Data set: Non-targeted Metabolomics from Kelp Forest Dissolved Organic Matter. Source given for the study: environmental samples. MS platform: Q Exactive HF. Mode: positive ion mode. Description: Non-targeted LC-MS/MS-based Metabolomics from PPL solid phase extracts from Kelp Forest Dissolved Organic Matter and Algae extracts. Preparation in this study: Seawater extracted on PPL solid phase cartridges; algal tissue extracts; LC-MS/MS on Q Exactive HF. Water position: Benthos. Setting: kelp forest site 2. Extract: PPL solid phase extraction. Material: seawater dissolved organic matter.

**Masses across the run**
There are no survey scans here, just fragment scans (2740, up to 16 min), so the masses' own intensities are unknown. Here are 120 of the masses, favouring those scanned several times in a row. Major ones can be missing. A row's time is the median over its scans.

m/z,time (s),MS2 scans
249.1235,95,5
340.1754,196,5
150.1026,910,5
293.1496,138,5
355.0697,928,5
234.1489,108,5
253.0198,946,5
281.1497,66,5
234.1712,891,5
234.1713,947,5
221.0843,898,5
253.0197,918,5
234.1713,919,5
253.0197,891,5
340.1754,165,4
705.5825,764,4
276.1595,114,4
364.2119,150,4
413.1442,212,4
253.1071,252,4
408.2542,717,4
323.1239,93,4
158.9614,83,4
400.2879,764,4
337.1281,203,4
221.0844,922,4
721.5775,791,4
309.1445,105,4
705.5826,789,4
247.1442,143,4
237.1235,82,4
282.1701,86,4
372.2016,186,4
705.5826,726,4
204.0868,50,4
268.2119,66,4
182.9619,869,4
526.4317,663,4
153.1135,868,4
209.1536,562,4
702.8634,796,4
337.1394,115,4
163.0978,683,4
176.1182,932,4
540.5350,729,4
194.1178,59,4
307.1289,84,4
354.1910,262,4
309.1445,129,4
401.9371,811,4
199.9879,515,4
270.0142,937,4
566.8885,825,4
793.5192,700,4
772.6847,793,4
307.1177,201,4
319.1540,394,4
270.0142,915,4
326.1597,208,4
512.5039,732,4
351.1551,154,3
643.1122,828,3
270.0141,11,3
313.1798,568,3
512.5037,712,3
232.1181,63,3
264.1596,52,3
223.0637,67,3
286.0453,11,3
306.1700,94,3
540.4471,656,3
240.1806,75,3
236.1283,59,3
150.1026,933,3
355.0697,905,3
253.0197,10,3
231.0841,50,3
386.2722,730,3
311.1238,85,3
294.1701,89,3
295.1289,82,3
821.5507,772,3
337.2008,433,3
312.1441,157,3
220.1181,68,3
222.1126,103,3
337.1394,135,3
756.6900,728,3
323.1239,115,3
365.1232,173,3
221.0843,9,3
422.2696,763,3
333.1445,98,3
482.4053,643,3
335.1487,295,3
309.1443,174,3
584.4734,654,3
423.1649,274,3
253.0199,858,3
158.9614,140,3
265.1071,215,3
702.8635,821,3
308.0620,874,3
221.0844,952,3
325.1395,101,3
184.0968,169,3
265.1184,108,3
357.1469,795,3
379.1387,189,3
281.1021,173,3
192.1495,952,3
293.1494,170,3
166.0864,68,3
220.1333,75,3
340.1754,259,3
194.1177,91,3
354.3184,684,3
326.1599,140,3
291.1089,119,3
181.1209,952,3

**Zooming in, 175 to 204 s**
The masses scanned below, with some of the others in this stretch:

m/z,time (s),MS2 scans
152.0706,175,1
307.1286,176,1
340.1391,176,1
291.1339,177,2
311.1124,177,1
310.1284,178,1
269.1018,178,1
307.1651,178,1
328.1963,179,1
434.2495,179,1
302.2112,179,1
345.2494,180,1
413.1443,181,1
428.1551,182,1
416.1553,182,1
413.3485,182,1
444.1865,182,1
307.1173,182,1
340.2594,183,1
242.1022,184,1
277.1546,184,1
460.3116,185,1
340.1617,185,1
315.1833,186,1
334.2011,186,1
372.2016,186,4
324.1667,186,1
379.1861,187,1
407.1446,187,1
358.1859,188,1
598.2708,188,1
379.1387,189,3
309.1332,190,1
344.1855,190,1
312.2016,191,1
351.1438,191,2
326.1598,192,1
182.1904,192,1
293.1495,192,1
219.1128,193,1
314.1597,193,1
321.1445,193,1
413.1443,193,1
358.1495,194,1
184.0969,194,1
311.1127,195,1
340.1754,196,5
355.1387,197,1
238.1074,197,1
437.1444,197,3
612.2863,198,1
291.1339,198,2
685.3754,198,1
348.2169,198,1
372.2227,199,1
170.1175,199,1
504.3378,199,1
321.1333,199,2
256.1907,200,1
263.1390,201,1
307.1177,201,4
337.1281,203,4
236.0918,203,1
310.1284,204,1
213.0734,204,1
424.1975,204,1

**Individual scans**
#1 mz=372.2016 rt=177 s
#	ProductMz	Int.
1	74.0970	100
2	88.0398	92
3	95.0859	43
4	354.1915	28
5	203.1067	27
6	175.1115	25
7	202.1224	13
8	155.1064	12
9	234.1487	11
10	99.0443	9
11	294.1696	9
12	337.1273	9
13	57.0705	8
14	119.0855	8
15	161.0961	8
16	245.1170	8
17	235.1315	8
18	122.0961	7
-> C18H30NO7+; most likely C18H29NO7 as [M+H]+. No structure assigned. (p = 0.84).
Peak formulas, by exact mass: 57.0705 = C4H9+; 74.0970 = C4H12N+; 88.0398 = C3H6NO2+; 95.0859 = C7H11+; 99.0443 = C5H7O2+; 119.0855 = C9H11+; 122.0961 = C8H12N+; 155.1064 = C9H15O2+; 161.0961 = C11H13O+; 175.1115 = C12H15O+; 202.1224 = C13H16NO+; 203.1067 = C13H15O2+; 234.1487 = C14H20NO2+; 245.1170 = C15H17O3+; 354.1915 = C18H28NO6+ loss of H2O

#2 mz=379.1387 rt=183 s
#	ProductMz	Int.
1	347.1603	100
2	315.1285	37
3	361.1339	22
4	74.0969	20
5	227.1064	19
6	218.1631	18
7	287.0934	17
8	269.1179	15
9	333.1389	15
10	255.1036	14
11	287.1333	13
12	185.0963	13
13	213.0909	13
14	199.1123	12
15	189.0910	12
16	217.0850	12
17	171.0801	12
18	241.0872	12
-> C19H23O8+; most likely C19H22O8 as [M+H]+. No structure assigned.

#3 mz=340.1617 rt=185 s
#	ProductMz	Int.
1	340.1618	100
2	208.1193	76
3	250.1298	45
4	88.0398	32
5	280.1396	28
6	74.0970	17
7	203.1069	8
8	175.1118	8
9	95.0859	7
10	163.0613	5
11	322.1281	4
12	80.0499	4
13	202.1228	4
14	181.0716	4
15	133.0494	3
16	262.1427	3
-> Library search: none. Formula: undetermined. Neutral losses: C5H8O4 to 208.1193. Low-mass fragments fit 95.0859 C7H11+, 88.0398 C3H6NO2+, 80.0499 C5H6N+, 74.0970 C4H12N+.

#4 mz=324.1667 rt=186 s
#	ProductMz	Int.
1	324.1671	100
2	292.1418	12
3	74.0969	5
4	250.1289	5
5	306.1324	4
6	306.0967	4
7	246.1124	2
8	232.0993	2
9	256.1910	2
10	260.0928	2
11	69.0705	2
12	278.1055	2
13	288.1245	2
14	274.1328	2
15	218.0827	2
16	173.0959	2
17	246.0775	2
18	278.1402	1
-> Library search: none. Formula: undetermined. Neutral losses: CH4O to 292.1418. Low-mass fragments fit 74.0969 C4H12N+, 69.0705 C5H9+.

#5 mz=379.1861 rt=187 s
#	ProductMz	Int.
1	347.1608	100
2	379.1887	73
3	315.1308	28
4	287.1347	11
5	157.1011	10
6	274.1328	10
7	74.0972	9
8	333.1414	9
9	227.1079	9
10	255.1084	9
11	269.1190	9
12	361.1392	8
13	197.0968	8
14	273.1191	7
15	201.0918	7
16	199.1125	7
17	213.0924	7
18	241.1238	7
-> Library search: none. Formula: undetermined. Neutral losses: CH4O to 347.1608. Low-mass fragments fit 157.1011 C12H13+.

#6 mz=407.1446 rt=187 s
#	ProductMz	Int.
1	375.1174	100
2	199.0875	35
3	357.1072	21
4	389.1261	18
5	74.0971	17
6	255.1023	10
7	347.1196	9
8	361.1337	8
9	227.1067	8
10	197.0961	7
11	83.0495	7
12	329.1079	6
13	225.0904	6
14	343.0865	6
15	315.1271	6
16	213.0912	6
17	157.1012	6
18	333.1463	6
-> Tentative composition C19H23N2O8+. Another ion of the same compound would help confirm this.

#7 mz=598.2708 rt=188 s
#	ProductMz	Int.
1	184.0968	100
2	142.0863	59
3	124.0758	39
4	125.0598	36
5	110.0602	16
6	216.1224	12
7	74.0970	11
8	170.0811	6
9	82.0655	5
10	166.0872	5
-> Tentative composition C25H44NO15+. (p = 0.54).
Peak formulas, by exact mass: 74.0970 = C4H12N+; 82.0655 = C5H8N+; 110.0602 = C6H8NO+; 124.0758 = C7H10NO+; 125.0598 = C7H9O2+; 142.0863 = C7H12NO2+; 166.0872 = C9H12NO2+; 170.0811 = C8H12NO3+; 184.0968 = C9H14NO3+

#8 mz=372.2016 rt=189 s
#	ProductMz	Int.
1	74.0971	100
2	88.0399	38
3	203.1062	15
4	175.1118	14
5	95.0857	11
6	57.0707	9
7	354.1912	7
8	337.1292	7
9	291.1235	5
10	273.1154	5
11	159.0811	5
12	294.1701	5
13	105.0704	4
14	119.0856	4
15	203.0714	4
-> Tentative composition C18H30NO7+. (p = 0.90).
Peak formulas, by exact mass: 57.0707 = C4H9+; 74.0971 = C4H12N+; 88.0399 = C3H6NO2+; 95.0857 = C7H11+; 105.0704 = C8H9+; 119.0856 = C9H11+; 159.0811 = C11H11O+; 175.1118 = C12H15O+; 203.0714 = C12H11O3+; 203.1062 = C13H15O2+; 291.1235 = C16H19O5+; 294.1701 = C16H24NO4+ loss of C2H6O3; 354.1912 = C18H28NO6+ loss of H2O

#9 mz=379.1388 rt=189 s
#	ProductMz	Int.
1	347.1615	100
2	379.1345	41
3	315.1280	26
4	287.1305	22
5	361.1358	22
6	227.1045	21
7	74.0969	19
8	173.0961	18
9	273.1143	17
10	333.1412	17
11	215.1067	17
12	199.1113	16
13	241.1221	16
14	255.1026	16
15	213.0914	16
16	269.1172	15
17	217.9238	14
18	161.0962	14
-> C19H23O8+; most likely C19H22O8 as [M+H]+. No structure assigned. (p = 0.84).
Peak formulas, by exact mass: 161.0962 = C11H13O+; 173.0961 = C12H13O+; 199.1113 = C14H15O+; 213.0914 = C14H13O2+; 215.1067 = C14H15O2+; 241.1221 = C16H17O2+; 255.1026 = C16H15O3+; 269.1172 = C17H17O3+

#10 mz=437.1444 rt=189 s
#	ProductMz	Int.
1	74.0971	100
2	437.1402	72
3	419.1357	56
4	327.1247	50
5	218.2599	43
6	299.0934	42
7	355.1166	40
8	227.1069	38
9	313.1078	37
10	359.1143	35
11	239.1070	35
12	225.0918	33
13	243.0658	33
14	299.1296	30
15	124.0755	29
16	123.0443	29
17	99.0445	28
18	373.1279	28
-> C21H25O10+; most likely C21H24O10 as [M+H]+. No structure assigned. (p = 0.83).
Peak formulas, by exact mass: 99.0445 = C5H7O2+; 123.0443 = C7H7O2+; 225.0918 = C15H13O2+; 227.1069 = C15H15O2+; 239.1070 = C16H15O2+; 243.0658 = C14H11O4+; 313.1078 = C18H17O5+; 359.1143 = C19H19O7+ loss of C2H6O3; 419.1357 = C21H23O9+ loss of H2O; 437.1402 = precursor
Possible structures for C21H24O10 [M+H]+ (probability): COC(=O)C12OCC34C(CC5C(C)=CC(=O)C(=O)C5(C)C3C(O)C1O)OC(=O)C(O)C24 (in silico) 0.08; CC(=C1CC(C2(O)CC(O)OC2=O)OC1=O)C1(C)OC2(O)CCC=C3C(=O)OC1C32C 0.04; something else 0.88

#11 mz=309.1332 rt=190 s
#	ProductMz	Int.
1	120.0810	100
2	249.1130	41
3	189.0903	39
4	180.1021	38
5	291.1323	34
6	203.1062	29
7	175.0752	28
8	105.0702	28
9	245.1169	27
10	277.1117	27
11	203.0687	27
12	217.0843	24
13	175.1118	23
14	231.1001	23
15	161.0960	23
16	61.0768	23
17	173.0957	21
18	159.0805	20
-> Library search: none. Formula: undetermined. Neutral losses: C2H4O2 to 249.1130, CH2O2 + H2O to 245.1169. Low-mass fragments fit 161.0960 C11H13O+, 159.0805 C11H11O+, 120.0810 C8H10N+, 105.0702 C8H9+. Possible markers: 120.0810 (phenylalanine immonium).

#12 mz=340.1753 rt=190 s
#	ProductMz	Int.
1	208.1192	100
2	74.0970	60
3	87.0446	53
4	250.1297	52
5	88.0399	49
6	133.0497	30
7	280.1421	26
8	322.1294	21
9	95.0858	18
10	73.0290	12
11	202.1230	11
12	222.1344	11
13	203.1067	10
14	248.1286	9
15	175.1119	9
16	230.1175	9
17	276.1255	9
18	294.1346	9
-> Ion formula C17H26NO6+; adduct and structure open. (p = 0.99).
Peak formulas, by exact mass: 73.0290 = C3H5O2+; 74.0970 = C4H12N+; 87.0446 = C4H7O2+; 88.0399 = C3H6NO2+; 95.0858 = C7H11+; 133.0497 = C5H9O4+; 175.1119 = C12H15O+; 202.1230 = C13H16NO+; 203.1067 = C13H15O2+; 208.1192 = C8H18NO5+; 222.1344 = C9H20NO5+; 230.1175 = C14H16NO2+; 248.1286 = C14H18NO3+ loss of C3H8O3; 250.1297 = C10H20NO6+ loss of C7H6; 294.1346 = C15H20NO5+ loss of C2H6O

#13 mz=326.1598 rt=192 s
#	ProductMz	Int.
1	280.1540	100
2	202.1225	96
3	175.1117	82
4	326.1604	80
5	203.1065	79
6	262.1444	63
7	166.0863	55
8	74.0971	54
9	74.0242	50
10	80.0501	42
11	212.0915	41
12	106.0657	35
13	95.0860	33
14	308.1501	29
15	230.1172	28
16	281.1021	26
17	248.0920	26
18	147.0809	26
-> C16H24NO6+; most likely C16H23NO6 as [M+H]+. No structure assigned. (p = 0.87). Class: Carboxylic acids and derivatives.
Peak formulas, by exact mass: 74.0242 = C2H4NO2+; 74.0971 = C4H12N+; 80.0501 = C5H6N+; 95.0860 = C7H11+; 106.0657 = C7H8N+; 147.0809 = C10H11O+; 166.0863 = C9H12NO2+; 175.1117 = C12H15O+; 202.1225 = C13H16NO+; 203.1065 = C13H15O2+; 212.0915 = C10H14NO4+; 230.1172 = C14H16NO2+; 248.0920 = C13H14NO4+; 262.1444 = C15H20NO3+ loss of CH2O2 + H2O; 281.1021 = C14H17O6+ loss of C2H7N; 308.1501 = C16H22NO5+ loss of H2O; 326.1604 = precursor

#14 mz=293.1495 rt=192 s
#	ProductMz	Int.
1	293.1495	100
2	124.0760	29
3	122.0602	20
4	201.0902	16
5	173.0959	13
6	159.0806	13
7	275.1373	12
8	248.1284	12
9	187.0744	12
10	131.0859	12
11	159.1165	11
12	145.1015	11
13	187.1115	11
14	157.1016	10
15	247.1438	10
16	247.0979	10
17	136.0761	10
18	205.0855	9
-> Tentative composition C15H21N2O4+. (p = 0.84).
Peak formulas, by exact mass: 122.0602 = C7H8NO+; 124.0760 = C7H10NO+; 131.0859 = C10H11+; 136.0761 = C8H10NO+; 145.1015 = C11H13+; 157.1016 = C12H13+; 159.0806 = C11H11O+; 159.1165 = C12H15+; 173.0959 = C12H13O+; 187.1115 = C13H15O+; 205.0855 = C12H13O3+ loss of C3H8N2O; 247.0979 = C14H15O4+ loss of CH6N2; 247.1438 = C14H19N2O2+ loss of CH2O2; 248.1284 = C14H18NO3+ loss of CH3NO; 293.1495 = precursor

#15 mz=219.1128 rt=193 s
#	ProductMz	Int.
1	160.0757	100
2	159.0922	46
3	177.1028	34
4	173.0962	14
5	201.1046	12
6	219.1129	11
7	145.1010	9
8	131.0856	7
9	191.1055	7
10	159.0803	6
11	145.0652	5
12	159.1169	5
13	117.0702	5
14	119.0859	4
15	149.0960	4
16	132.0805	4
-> Tentatively N-Acetylserotonin, CC(=O)NCCc1c[nH]c2ccc(O)cc12 or a related isomer (C12H14N2O2, [M+H]+). (p = 0.53). Class: Indoles and derivatives.
Peak formulas, by exact mass: 117.0702 = C9H9+; 119.0859 = C9H11+; 131.0856 = C10H11+ loss of C2H4N2O2; 132.0805 = C9H10N+ loss of C3H5NO2; 145.0652 = C10H9O+ loss of C2H6N2O; 145.1010 = C11H13+ loss of CH2N2O2; 149.0960 = C10H13O+ loss of C2H2N2O; 159.0803 = C11H11O+ loss of CH4N2O; 159.0922 = C10H11N2+ loss of C2H4O2; 160.0757 = C10H10NO+ loss of C2H5NO; 177.1028 = C10H13N2O+ loss of C2H2O; 219.1129 = precursor
Possible structures for C12H14N2O2 [M+H]+ (probability): N-Acetylserotonin, CC(=O)NCCc1c[nH]c2ccc(O)cc12 0.10; N-[2-(2-oxo-1,3-dihydroindol-3-yl)ethyl]acetamide, CC(=O)NCCC1C(=O)Nc2ccccc21 0.09; 1-acetyl-1,2,3,3a,8,8ahexahydropyrrolo[2,3-b]indol-3a-ol, CC(=O)N1CCC2(O)c3ccccc3NC12 0.04; something else 0.77

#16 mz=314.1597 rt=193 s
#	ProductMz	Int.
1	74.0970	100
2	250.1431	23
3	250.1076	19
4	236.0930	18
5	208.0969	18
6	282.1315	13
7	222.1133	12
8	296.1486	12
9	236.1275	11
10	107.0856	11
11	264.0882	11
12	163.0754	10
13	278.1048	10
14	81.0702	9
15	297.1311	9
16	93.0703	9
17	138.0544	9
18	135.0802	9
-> C15H24NO6+; most likely C15H23NO6 as [M+H]+. No structure assigned. (p = 0.79).
Peak formulas, by exact mass: 74.0970 = C4H12N+; 81.0702 = C6H9+; 93.0703 = C7H9+; 107.0856 = C8H11+; 135.0802 = C9H11O+; 138.0544 = C7H8NO2+; 163.0754 = C10H11O2+; 208.0969 = C11H14NO3+; 222.1133 = C12H16NO3+ loss of C3H8O3; 236.0930 = C12H14NO4+; 250.1076 = C13H16NO4+
Possible structures for C15H23NO6 [M+H]+ (probability): Sesbanimide C, C=C1COC(O)(C(OC)C(O)CC2CC(=O)NC(=O)C2)C1C 0.19; C=C1OC(O)(C(OC)C(O)CC2CC(=O)NC(=O)C2)CC1C 0.08; CC(=CCCC(C)C(=O)O)C1CNC(C(=O)O)C1CC(=O)O 0.07; Sesbanimide E, C=C(CO)C(C)C(=O)C(OC)C(O)CC1CC(=O)NC(=O)C1 0.05; something else 0.61

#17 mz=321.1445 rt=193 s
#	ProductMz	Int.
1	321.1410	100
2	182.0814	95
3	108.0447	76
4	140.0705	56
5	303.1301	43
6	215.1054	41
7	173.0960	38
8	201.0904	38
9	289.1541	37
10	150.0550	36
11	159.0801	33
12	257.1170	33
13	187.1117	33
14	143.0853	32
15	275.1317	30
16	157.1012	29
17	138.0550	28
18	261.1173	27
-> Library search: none. Formula candidates: C16H21N2O5+ 0.81. The first would be C16H20N2O5 as [M+H]+. Assuming C16H21N2O5+: fragment formulas: 187.1117 C13H15O+, 182.0814 C9H12NO3+, 173.0960 C12H13O+, 159.0801 C11H11O+, 157.1012 C12H13+, 150.0550 C8H8NO2+, 143.0853 C11H11+, 140.0705 C7H10NO2+, 138.0550 C7H8NO2+, 108.0447 C6H6NO+.

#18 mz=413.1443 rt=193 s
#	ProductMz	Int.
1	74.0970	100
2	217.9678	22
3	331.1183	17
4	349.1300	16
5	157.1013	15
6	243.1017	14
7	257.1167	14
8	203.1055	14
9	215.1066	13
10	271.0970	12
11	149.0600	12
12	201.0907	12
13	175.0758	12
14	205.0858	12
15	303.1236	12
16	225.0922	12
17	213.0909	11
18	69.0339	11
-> Tentative composition C19H25O10+. (p = 0.80).
Peak formulas, by exact mass: 69.0339 = C4H5O+; 149.0600 = C9H9O2+; 157.1013 = C12H13+; 175.0758 = C11H11O2+; 201.0907 = C13H13O2+; 205.0858 = C12H13O3+; 213.0909 = C14H13O2+; 215.1066 = C14H15O2+; 225.0922 = C15H13O2+; 243.1017 = C15H15O3+; 271.0970 = C16H15O4+; 303.1236 = C17H19O5+; 331.1183 = C18H19O6+; 349.1300 = C18H21O7+ loss of CH2O2 + H2O

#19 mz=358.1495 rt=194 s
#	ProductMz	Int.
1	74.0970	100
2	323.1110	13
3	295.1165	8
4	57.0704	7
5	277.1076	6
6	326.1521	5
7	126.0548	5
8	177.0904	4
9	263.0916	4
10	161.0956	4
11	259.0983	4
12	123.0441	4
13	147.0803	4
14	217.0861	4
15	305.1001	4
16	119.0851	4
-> Tentative composition C16H24NO8+. (p = 0.68).
Peak formulas, by exact mass: 57.0704 = C4H9+; 119.0851 = C9H11+; 123.0441 = C7H7O2+; 147.0803 = C10H11O+; 161.0956 = C11H13O+; 217.0861 = C13H13O3+; 263.0916 = C14H15O5+; 277.1076 = C15H17O5+

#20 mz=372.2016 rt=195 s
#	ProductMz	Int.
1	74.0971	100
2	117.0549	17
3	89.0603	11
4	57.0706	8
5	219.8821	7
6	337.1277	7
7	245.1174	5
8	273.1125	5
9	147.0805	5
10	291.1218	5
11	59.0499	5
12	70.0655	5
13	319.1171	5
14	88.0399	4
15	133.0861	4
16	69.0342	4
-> Tentative composition C18H30NO7+. (p = 0.58).
Peak formulas, by exact mass: 57.0706 = C4H9+; 59.0499 = C3H7O+; 69.0342 = C4H5O+; 70.0655 = C4H8N+; 74.0971 = C4H12N+; 88.0399 = C3H6NO2+; 89.0603 = C4H9O2+; 117.0549 = C5H9O3+; 133.0861 = C6H13O3+; 147.0805 = C10H11O+; 245.1174 = C15H17O3+; 273.1125 = C16H17O4+

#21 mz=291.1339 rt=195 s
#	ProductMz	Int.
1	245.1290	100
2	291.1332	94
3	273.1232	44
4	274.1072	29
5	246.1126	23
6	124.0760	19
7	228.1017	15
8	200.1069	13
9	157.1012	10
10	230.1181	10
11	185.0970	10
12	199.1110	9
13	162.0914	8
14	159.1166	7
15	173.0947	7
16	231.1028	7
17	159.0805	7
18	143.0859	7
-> Ion formula C15H19N2O4+; adduct and structure open. (p = 0.99).
Peak formulas, by exact mass: 124.0760 = C7H10NO+; 143.0859 = C11H11+; 157.1012 = C12H13+; 159.0805 = C11H11O+; 159.1166 = C12H15+; 162.0914 = C10H12NO+; 185.0970 = C13H13O+; 200.1069 = C13H14NO+ loss of C2H5NO3; 228.1017 = C14H14NO2+ loss of CH5NO2; 230.1181 = C14H16NO2+ loss of CH3NO2; 231.1028 = C14H15O3+ loss of CH4N2O; 245.1290 = C14H17N2O2+ loss of CH2O2; 246.1126 = C14H16NO3+ loss of CH3NO; 273.1232 = C15H17N2O3+ loss of H2O; 274.1072 = C15H16NO4+ loss of NH3; 291.1332 = precursor

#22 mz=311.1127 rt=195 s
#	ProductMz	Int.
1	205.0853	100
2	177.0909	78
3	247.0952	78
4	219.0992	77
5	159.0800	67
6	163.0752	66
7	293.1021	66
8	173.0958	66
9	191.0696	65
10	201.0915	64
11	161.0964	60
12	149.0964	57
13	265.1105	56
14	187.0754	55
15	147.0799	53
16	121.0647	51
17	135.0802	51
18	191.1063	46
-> C15H19O7+; most likely C15H18O7 as [M+H]+. No structure assigned. (p = 0.94).
Peak formulas, by exact mass: 121.0647 = C8H9O+; 135.0802 = C9H11O+; 147.0799 = C10H11O+; 149.0964 = C10H13O+; 159.0800 = C11H11O+; 161.0964 = C11H13O+; 163.0752 = C10H11O2+; 173.0958 = C12H13O+; 177.0909 = C11H13O2+; 187.0754 = C12H11O2+; 191.1063 = C12H15O2+; 201.0915 = C13H13O2+; 293.1021 = C15H17O6+ loss of H2O

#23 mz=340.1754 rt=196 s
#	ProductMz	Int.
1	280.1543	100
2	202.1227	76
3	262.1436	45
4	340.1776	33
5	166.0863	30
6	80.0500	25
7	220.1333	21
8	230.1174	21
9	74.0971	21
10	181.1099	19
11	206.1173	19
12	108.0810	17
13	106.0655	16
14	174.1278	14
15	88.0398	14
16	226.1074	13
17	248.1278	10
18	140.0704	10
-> C17H26NO6+; most likely C17H25NO6 as [M+H]+. No structure assigned. (p = 0.92). Class: Carboxylic acids and derivatives.
Peak formulas, by exact mass: 74.0971 = C4H12N+; 80.0500 = C5H6N+; 88.0398 = C3H6NO2+; 106.0655 = C7H8N+; 108.0810 = C7H10N+; 140.0704 = C7H10NO2+; 166.0863 = C9H12NO2+; 174.1278 = C12H16N+; 181.1099 = C10H15NO2+•; 202.1227 = C13H16NO+; 206.1173 = C12H16NO2+; 220.1333 = C13H18NO2+; 226.1074 = C11H16NO4+; 230.1174 = C14H16NO2+; 248.1278 = C14H18NO3+ loss of C3H8O3; 262.1436 = C15H20NO3+ loss of C2H6O3; 280.1543 = C15H22NO4+ loss of C2H4O2; 340.1776 = precursor

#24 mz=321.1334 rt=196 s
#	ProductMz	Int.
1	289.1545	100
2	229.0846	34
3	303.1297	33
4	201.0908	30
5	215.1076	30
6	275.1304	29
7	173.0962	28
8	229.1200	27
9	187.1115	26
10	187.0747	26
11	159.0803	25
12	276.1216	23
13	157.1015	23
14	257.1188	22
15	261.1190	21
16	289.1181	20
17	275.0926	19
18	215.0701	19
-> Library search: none. Formula: undetermined. Neutral losses: C2H6O to 275.0926, CH2O2 + H2O to 257.1188, C6H10O5 to 159.0803. Low-mass fragments fit 159.0803 C11H11O+, 157.1015 C12H13+.

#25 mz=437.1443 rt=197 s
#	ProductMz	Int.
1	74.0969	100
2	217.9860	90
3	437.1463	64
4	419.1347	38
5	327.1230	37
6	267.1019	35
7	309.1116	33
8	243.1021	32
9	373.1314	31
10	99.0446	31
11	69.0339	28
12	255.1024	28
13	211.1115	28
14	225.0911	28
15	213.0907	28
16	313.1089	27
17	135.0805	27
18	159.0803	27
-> C21H25O10+; most likely C21H24O10 as [M+H]+. No structure assigned. (p = 0.84).
Peak formulas, by exact mass: 69.0339 = C4H5O+; 99.0446 = C5H7O2+; 135.0805 = C9H11O+; 159.0803 = C11H11O+; 211.1115 = C15H15O+; 213.0907 = C14H13O2+; 225.0911 = C15H13O2+; 243.1021 = C15H15O3+; 255.1024 = C16H15O3+; 267.1019 = C17H15O3+; 327.1230 = C19H19O5+; 419.1347 = C21H23O9+ loss of H2O; 437.1463 = precursor
Possible structures for C21H24O10 [M+H]+ (probability): CC(=C1CC(C2(O)CC(O)OC2=O)OC1=O)C1(C)OC2(O)CCC=C3C(=O)OC1C32C 0.06; CC1=C2C(OC1=O)C(O)C13C4OC(=O)C21OC1OC(=O)C(O)C13C(CC(C)(C)C)C4O 0.04; something else 0.90

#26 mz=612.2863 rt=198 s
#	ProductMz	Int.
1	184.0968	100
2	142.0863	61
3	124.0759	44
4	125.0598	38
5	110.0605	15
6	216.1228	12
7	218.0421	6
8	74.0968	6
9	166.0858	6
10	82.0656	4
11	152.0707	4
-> Tentative composition C26H46NO15+. This scan alone may not settle the call. (p = 0.76).
Peak formulas, by exact mass: 74.0968 = C4H12N+; 82.0656 = C5H8N+; 110.0605 = C6H8NO+; 124.0759 = C7H10NO+; 125.0598 = C7H9O2+; 142.0863 = C7H12NO2+; 152.0707 = C8H10NO2+; 166.0858 = C9H12NO2+; 184.0968 = C9H14NO3+; 216.1228 = C10H18NO4+

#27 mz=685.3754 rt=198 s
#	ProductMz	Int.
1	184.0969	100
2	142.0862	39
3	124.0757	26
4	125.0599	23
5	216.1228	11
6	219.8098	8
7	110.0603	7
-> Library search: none. Formula: undetermined. Low-mass fragments fit 142.0862 C7H12NO2+, 125.0599 C7H9O2+, 124.0757 C7H10NO+, 110.0603 C6H8NO+.

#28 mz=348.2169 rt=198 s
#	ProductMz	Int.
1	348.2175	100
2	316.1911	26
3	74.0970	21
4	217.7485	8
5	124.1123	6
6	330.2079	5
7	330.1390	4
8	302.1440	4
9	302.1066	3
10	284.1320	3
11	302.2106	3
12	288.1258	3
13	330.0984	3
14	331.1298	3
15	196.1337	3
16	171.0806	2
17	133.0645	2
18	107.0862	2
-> C20H30NO4+; most likely C20H29NO4 as [M+H]+. No structure assigned. (p = 0.81).
Peak formulas, by exact mass: 74.0970 = C4H12N+; 107.0862 = C8H11+; 124.1123 = C8H14N+; 133.0645 = C9H9O+; 171.0806 = C12H11O+; 196.1337 = C11H18NO2+; 316.1911 = C19H26NO3+ loss of CH4O; 330.2079 = C20H28NO3+ loss of H2O; 348.2175 = precursor

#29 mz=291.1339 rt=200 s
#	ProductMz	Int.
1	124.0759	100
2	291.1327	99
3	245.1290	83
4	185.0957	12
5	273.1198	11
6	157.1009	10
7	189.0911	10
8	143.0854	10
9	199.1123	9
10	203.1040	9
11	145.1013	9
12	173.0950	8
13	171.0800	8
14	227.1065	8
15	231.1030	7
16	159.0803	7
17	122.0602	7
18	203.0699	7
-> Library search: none. Formula candidates: C15H19N2O4+ 0.95. The first would be C15H18N2O4 as [M+H]+. Assuming C15H19N2O4+: assigned ions: 245.1290 C14H17N2O2+, 231.1030 C14H15O3+, 203.1040 C8H15N2O4+, 203.0699 C12H11O3+, 199.1123 C14H15O+, 189.0911 C12H13O2+, 185.0957 C13H13O+, 171.0800 C12H11O+, 159.0803 C11H11O+, 157.1009 C12H13+, 145.1013 C11H13+, 143.0854 C11H11+, 124.0759 C7H10NO+, 122.0602 C7H8NO+. Neutral losses: CH2O2 to 245.1290.

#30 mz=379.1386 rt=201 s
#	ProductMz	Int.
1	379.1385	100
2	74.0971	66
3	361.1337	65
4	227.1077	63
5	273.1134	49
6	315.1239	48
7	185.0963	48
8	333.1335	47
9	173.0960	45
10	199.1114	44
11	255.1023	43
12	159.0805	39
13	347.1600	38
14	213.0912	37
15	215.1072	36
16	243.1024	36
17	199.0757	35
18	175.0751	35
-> C19H23O8+; most likely C19H22O8 as [M+H]+. No structure assigned. (p = 0.90).
Peak formulas, by exact mass: 159.0805 = C11H11O+; 173.0960 = C12H13O+; 175.0751 = C11H11O2+; 185.0963 = C13H13O+; 199.0757 = C13H11O2+; 199.1114 = C14H15O+; 213.0912 = C14H13O2+; 215.1072 = C14H15O2+; 227.1077 = C15H15O2+; 243.1024 = C15H15O3+; 255.1023 = C16H15O3+; 273.1134 = C16H17O4+; 315.1239 = C18H19O5+ loss of CH2O2 + H2O; 333.1335 = C18H21O6+ loss of CH2O2; 379.1385 = precursor

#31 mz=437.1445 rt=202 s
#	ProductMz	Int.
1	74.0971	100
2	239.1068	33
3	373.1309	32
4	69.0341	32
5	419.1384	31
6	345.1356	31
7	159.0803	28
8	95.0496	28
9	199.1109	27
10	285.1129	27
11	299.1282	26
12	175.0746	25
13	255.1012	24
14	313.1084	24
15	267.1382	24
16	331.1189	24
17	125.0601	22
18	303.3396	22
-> Tentative composition C21H25O10+. (p = 0.81).
Peak formulas, by exact mass: 69.0341 = C4H5O+; 95.0496 = C6H7O+; 125.0601 = C7H9O2+; 159.0803 = C11H11O+; 239.1068 = C16H15O2+; 267.1382 = C18H19O2+; 285.1129 = C17H17O4+; 299.1282 = C18H19O4+; 313.1084 = C18H17O5+; 331.1189 = C18H19O6+

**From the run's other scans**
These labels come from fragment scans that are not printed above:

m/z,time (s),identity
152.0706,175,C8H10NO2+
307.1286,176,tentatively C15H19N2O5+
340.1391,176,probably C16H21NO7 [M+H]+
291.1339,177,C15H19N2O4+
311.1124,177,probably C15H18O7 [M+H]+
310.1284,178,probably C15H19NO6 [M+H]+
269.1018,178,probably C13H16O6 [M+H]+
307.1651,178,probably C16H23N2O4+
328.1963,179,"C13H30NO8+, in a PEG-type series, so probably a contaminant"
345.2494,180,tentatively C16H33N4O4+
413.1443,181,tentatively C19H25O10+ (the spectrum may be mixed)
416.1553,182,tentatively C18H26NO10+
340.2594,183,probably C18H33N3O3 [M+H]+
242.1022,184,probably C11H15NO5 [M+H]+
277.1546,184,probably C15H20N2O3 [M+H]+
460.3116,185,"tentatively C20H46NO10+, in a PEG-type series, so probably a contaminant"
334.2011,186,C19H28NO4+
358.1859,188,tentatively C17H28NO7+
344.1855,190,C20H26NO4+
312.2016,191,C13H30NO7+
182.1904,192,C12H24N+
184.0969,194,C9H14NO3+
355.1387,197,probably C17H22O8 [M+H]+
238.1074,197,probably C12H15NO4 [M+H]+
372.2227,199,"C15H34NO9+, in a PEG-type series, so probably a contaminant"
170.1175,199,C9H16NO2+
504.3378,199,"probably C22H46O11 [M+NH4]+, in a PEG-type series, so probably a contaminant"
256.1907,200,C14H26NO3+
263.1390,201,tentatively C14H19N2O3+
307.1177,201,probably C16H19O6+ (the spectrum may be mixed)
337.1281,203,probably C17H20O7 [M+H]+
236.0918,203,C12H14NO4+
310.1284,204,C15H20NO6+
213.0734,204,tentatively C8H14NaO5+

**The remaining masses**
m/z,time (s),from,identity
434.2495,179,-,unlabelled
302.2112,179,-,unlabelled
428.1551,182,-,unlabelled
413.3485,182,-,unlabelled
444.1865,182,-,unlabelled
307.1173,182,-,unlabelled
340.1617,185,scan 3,unlabelled
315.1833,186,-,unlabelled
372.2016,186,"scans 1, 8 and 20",probably C18H29NO7 [M+H]+
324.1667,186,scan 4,unlabelled
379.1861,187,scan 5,unlabelled
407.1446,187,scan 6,tentatively C19H23N2O8+
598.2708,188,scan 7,tentatively C25H44NO15+
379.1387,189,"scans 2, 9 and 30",probably C19H22O8 [M+H]+
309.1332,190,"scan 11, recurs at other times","unlabelled (perhaps background, or a peak's tail)"
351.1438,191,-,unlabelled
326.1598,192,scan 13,probably C16H23NO6 [M+H]+
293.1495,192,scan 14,tentatively C15H21N2O4+
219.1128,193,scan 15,"tentatively N-Acetylserotonin or an isomer, C12H14N2O2 [M+H]+"
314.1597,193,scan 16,probably C15H23NO6 [M+H]+
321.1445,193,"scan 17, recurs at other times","unlabelled (perhaps background, or a peak's tail)"
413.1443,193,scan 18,tentatively C19H25O10+
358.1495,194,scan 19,tentatively C16H24NO8+
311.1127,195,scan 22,probably C15H18O7 [M+H]+
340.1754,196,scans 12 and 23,probably C17H25NO6 [M+H]+
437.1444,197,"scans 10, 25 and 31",probably C21H24O10 [M+H]+
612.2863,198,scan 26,tentatively C26H46NO15+
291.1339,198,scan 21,C15H19N2O4+
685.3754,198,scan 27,unlabelled
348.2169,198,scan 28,probably C20H29NO4 [M+H]+
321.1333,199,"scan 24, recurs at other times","unlabelled (perhaps background, or a peak's tail)"
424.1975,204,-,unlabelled